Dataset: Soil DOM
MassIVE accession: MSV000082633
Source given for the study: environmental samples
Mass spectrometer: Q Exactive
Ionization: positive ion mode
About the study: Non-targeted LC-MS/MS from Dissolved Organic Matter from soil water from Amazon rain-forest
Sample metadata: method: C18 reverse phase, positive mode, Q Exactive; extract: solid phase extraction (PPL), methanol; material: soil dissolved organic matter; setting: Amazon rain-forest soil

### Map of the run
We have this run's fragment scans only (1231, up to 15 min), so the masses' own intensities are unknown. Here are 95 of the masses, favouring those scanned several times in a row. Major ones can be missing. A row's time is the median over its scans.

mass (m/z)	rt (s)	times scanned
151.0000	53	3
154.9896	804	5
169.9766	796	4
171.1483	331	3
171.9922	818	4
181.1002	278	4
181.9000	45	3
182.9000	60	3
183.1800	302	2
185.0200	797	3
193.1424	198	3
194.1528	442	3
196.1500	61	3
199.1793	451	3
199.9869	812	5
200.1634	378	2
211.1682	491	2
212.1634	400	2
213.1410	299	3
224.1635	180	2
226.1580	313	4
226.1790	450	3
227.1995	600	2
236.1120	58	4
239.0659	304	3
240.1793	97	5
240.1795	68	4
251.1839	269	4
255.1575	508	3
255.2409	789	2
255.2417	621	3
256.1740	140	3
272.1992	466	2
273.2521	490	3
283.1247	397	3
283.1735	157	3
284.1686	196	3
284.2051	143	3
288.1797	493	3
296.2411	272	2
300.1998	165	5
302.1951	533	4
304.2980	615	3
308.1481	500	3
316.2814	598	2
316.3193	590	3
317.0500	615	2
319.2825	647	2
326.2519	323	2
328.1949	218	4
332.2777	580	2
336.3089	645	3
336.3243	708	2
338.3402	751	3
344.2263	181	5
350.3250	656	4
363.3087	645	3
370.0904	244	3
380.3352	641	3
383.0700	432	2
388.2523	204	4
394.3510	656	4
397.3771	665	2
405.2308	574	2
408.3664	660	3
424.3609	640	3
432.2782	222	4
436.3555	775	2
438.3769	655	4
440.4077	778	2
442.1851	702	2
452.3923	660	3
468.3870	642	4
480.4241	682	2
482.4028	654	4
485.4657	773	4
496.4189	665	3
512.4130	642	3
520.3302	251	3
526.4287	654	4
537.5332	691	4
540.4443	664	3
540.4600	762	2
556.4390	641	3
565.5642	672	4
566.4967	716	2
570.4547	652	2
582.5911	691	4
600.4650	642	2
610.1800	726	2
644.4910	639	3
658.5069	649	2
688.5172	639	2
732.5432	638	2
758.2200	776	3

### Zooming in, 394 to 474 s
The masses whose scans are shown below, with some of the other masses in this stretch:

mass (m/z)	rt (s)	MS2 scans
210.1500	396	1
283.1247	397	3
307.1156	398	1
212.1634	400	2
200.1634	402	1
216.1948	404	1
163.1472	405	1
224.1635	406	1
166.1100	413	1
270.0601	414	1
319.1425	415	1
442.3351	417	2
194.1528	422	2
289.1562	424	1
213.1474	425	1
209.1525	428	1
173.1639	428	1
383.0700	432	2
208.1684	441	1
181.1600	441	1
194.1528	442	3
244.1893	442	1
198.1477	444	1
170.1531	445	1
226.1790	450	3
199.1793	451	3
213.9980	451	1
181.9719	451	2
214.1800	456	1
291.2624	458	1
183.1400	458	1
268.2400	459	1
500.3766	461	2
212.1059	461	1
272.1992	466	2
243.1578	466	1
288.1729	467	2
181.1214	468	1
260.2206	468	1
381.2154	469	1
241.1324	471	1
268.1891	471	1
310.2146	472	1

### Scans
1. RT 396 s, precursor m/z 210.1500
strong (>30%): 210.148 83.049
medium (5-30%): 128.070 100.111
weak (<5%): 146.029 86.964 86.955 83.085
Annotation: Likely formula C12H19NO2 ([M+H]+, ion C12H20NO2+). Estimated probability 0.84.
Assigned peaks: 83.049 C5H7O+; 100.111 C6H14N+; 128.070 C6H10NO2+ loss of C6H10; 210.148 precursor

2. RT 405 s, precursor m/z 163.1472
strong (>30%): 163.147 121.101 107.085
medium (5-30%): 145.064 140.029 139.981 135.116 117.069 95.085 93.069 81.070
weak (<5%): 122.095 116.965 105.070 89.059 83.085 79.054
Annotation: The ion is C12H19+. Estimated probability 1.00.
Assigned peaks: 79.054 C6H7+ loss of C6H12; 81.070 C6H9+ loss of C6H10; 83.085 C6H11+ loss of C6H8; 93.069 C7H9+ loss of C5H10; 95.085 C7H11+ loss of C5H8; 105.070 C8H9+ loss of C4H10; 107.085 C8H11+ loss of C4H8; 121.101 C9H13+ loss of C3H6; 135.116 C10H15+ loss of C2H4; 163.147 precursor

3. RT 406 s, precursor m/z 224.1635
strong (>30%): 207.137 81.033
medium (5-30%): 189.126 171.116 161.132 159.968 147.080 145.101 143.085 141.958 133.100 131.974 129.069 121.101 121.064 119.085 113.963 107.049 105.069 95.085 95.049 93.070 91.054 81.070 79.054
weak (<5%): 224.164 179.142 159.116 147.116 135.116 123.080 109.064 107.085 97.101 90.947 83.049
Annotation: Best ion formula, uncertain: C13H22NO2+. Estimated probability 0.77.
Assigned peaks: 79.054 C6H7+; 81.033 C5H5O+; 81.070 C6H9+; 83.049 C5H7O+; 91.054 C7H7+; 93.070 C7H9+; 95.049 C6H7O+; 95.085 C7H11+; 105.069 C8H9+; 107.049 C7H7O+; 107.085 C8H11+; 109.064 C7H9O+; 119.085 C9H11+; 121.064 C8H9O+; 121.101 C9H13+; 123.080 C8H11O+; 129.069 C10H9+; 133.100 C10H13+ loss of C3H9NO2; 135.116 C10H15+ loss of C3H7NO2; 143.085 C11H11+; 145.101 C11H13+; 147.080 C10H11O+; 147.116 C11H15+ loss of C2H7NO2; 161.132 C12H17+ loss of CH5NO2; 171.116 C13H15+ loss of 2 H2O + NH3; 189.126 C13H17O+ loss of H2O + NH3; 207.137 C13H19O2+ loss of NH3; 224.164 precursor

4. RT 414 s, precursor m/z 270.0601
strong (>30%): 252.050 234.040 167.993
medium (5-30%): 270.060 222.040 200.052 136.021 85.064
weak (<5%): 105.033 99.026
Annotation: Likely formula C12H15NO2S2 ([M+H]+, ion C12H16NO2S2+). Estimated probability 0.99. Likely class: Benzothiazoles.
Assigned peaks: 85.064 C5H9O+; 99.026 C5H7S+; 136.021 C7H6NS+; 167.993 C7H6NS2+; 200.052 C12H10NS+; 222.040 C11H12NS2+ loss of CH4O2; 234.040 C12H12NS2+ loss of 2 H2O; 252.050 C12H14NOS2+ loss of H2O; 270.060 precursor
Candidates for C12H15NO2S2 [M+H]+, with the chance of each: CC(O)(CCO)CSc1nc2ccccc2s1 (in silico) (0.14); something else (0.86)

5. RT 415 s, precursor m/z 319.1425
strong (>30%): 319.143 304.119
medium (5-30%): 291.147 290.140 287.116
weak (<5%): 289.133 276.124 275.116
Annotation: The ion is C20H19N2O2+. Estimated probability 1.00.
Assigned peaks: 275.116 C18H15N2O+ loss of C2H4O; 287.116 C19H15N2O+ loss of CH4O; 289.133 C19H17N2O+ loss of CH2O; 290.140 C19H18N2O+•; 291.147 C19H19N2O+ loss of CO; 304.119 C19H16N2O2+•; 319.143 precursor

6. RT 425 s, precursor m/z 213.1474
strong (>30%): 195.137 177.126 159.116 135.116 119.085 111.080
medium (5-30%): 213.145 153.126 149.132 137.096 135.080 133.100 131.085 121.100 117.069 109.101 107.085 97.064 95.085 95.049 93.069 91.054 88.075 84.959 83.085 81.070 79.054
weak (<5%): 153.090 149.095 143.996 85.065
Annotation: Likely formula C12H20O3 ([M+H]+, ion C12H21O3+). Estimated probability 0.88.
Assigned peaks: 79.054 C6H7+; 81.070 C6H9+; 83.085 C6H11+; 85.065 C5H9O+; 91.054 C7H7+; 93.069 C7H9+; 95.049 C6H7O+; 95.085 C7H11+; 97.064 C6H9O+; 107.085 C8H11+; 109.101 C8H13+; 111.080 C7H11O+; 117.069 C9H9+; 119.085 C9H11+; 121.100 C9H13+ loss of C3H8O3; 131.085 C10H11+; 133.100 C10H13+; 135.080 C9H11O+; 135.116 C10H15+ loss of C2H6O3; 137.096 C9H13O+ loss of C3H8O2; 149.132 C11H17+ loss of CH2O2 + H2O; 153.126 C10H17O+ loss of C2H4O2; 159.116 C12H15+ loss of 3 H2O; 177.126 C12H17O+ loss of 2 H2O; 195.137 C12H19O2+ loss of H2O

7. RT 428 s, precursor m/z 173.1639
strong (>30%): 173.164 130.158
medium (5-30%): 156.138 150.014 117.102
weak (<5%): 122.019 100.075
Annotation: Likely formula C9H20N2O ([M+H]+, ion C9H21N2O+). Estimated probability 0.99. Likely class: Organic carbonic acids and derivatives.
Assigned peaks: 100.075 C5H10NO+ loss of C4H11N; 117.102 C5H13N2O+ loss of C4H8; 130.158 C8H20N+ loss of HNCO; 156.138 C9H18NO+ loss of NH3; 173.164 precursor
Candidates for C9H20N2O [M+H]+, with the chance of each: 1,1-dibutylurea, CCCCN(CCCC)C(N)=O (0.46); something else (0.54)

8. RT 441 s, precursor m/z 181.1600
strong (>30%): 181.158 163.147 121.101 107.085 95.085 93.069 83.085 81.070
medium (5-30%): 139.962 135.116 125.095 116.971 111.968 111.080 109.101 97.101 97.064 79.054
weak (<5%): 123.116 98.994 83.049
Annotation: Small ions: 135.116 C10H15+, 121.101 C9H13+, 111.080 C7H11O+, 109.101 C8H13+, 107.085 C8H11+, 97.101 C7H13+, 97.064 C6H9O+, 95.085 C7H11+, 93.069 C7H9+, 83.085 C6H11+, 83.049 C5H7O+, 81.070 C6H9+, 79.054 C6H7+. No formula scored well. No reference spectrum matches.

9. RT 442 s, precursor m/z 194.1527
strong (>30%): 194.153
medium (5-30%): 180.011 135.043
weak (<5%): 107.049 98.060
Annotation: Best ion formula, uncertain: C12H20NO+.

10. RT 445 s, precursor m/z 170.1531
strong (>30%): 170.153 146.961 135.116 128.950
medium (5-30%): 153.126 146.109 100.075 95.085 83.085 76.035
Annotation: Best ion formula, uncertain: C10H20NO+.

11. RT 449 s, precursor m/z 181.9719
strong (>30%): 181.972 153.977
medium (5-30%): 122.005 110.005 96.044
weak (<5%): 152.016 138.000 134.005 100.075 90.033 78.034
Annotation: Likely formula C7H3NOS2 ([M+H]+, ion C7H4NOS2+). Estimated probability 0.78.
Assigned peaks: 110.005 C5H4NS+ loss of C2OS; 122.005 C6H4NS+ loss of COS; 134.005 C7H4NS+ loss of OS; 153.977 C6H4NS2+ loss of CO; 181.972 precursor

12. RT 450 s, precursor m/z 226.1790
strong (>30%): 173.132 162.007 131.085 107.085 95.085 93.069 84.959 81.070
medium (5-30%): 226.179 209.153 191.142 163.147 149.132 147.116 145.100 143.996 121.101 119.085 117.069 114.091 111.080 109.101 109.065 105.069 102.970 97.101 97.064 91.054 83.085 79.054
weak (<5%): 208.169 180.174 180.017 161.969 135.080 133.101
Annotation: The ion is C13H24NO2+. Estimated probability 0.94.
Assigned peaks: 79.054 C6H7+; 81.070 C6H9+; 83.085 C6H11+; 91.054 C7H7+; 93.069 C7H9+; 95.085 C7H11+; 97.064 C6H9O+; 97.101 C7H13+; 105.069 C8H9+; 107.085 C8H11+; 109.065 C7H9O+; 109.101 C8H13+; 111.080 C7H11O+; 114.091 C6H12NO+; 117.069 C9H9+; 119.085 C9H11+; 121.101 C9H13+; 131.085 C10H11+; 145.100 C11H13+; 147.116 C11H15+; 149.132 C11H17+ loss of C2H7NO2; 163.147 C12H19+ loss of CH5NO2; 173.132 C13H17+ loss of 2 H2O + NH3; 191.142 C13H19O+ loss of H2O + NH3; 208.169 C13H22NO+ loss of H2O; 209.153 C13H21O2+ loss of NH3; 226.179 precursor

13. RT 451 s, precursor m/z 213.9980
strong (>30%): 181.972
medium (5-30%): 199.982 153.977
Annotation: Likely formula C8H7NO2S2 ([M+H]+, ion C8H8NO2S2+). Estimated probability 0.81.
Assigned peaks: 153.977 C6H4NS2+ loss of C2H4O2; 181.972 C7H4NOS2+ loss of CH4O; 199.982 C7H6NO2S2+ loss of CH2

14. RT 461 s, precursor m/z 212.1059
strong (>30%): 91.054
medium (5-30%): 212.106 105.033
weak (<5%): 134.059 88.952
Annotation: The ion is C14H14NO+. Estimated probability 1.00. Likely class: Benzene and substituted derivatives.
Assigned peaks: 91.054 C7H7+; 105.033 C7H5O+; 212.106 precursor

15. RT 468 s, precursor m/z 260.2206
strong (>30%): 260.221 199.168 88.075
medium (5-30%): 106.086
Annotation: Likely formula C14H29NO3 ([M+H]+, ion C14H30NO3+). Estimated probability 1.00.
Assigned peaks: 88.075 C4H10NO+; 106.086 C4H12NO2+; 199.168 C12H23O2+ loss of C2H7NO; 260.221 precursor

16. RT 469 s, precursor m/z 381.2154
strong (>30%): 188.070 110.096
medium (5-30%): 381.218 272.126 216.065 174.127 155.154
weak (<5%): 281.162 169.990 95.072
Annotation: Best ion formula, uncertain: C23H29N2O3+. Estimated probability 0.75.
Assigned peaks: 110.096 C7H12N+; 155.154 C9H19N2+; 174.127 C12H16N+; 188.070 C11H10NO2+; 216.065 C12H10NO3+; 272.126 C16H18NO3+; 381.218 precursor

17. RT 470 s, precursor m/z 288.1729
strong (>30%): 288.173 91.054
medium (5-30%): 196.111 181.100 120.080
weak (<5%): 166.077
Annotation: [M+H]+, C21H21N, c1ccc(CN(Cc2ccccc2)Cc2ccccc2)cc1, Tribenzylamine [level 2].
Assigned peaks: 91.054 C7H7+ benzyl/tropylium; 120.080 C8H10N+; 181.100 C14H13+; 196.111 C14H14N+ from *N(Cc1ccccc1)Cc1ccccc1; 288.173 precursor

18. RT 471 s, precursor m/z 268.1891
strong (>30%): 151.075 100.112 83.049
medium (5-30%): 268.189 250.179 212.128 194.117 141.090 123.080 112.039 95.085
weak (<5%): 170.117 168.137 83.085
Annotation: The ion is C15H26NO3+. Estimated probability 0.99.
Assigned peaks: 83.049 C5H7O+; 95.085 C7H11+; 100.112 C6H14N+; 112.039 C5H6NO2+; 123.080 C8H11O+; 141.090 C8H13O2+; 151.075 C9H11O2+; 194.117 C11H16NO2+ loss of C4H10O; 250.179 C15H24NO2+ loss of H2O; 268.189 precursor

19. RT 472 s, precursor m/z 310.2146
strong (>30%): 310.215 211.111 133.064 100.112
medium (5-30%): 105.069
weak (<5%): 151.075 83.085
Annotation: Likely formula C21H27NO ([M+H]+, ion C21H28NO+). Estimated probability 0.95.
Assigned peaks: 100.112 C6H14N+; 105.069 C8H9+; 133.064 C9H9O+; 211.111 C15H15O+ loss of C6H13N; 310.215 precursor

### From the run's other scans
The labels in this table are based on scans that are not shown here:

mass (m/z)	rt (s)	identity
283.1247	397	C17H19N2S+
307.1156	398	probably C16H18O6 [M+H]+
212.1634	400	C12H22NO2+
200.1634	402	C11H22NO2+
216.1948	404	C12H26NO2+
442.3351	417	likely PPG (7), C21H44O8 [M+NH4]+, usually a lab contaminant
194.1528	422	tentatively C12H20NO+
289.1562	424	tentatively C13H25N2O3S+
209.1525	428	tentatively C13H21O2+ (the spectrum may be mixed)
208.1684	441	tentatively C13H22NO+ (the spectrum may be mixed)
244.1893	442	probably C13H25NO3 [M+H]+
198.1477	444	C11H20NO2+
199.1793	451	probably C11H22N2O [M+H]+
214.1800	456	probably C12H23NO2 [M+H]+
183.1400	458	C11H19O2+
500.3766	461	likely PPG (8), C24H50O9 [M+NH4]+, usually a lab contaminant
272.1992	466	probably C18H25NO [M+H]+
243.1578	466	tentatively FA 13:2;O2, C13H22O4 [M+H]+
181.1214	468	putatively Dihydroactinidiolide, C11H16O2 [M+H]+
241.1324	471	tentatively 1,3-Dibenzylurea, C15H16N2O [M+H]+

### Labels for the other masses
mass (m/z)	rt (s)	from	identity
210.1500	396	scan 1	probably C12H19NO2 [M+H]+
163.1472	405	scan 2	C12H19+
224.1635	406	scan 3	tentatively C13H22NO2+
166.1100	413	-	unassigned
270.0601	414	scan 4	probably C12H15NO2S2 [M+H]+
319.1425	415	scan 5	C20H19N2O2+
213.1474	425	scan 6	probably C12H20O3 [M+H]+
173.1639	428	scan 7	probably C9H20N2O [M+H]+
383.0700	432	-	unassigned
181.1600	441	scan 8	unassigned
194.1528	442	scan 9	tentatively C12H20NO+
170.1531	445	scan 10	tentatively C10H20NO+
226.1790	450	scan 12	C13H24NO2+
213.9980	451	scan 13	probably C8H7NO2S2 [M+H]+
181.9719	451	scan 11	probably C7H3NOS2 [M+H]+
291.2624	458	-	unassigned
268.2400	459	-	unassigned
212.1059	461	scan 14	C14H14NO+
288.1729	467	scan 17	putatively Tribenzylamine, C21H21N [M+H]+, usually a lab contaminant
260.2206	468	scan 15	probably C14H29NO3 [M+H]+
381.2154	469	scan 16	tentatively C23H29N2O3+
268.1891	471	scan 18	C15H26NO3+
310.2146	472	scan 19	probably C21H27NO [M+H]+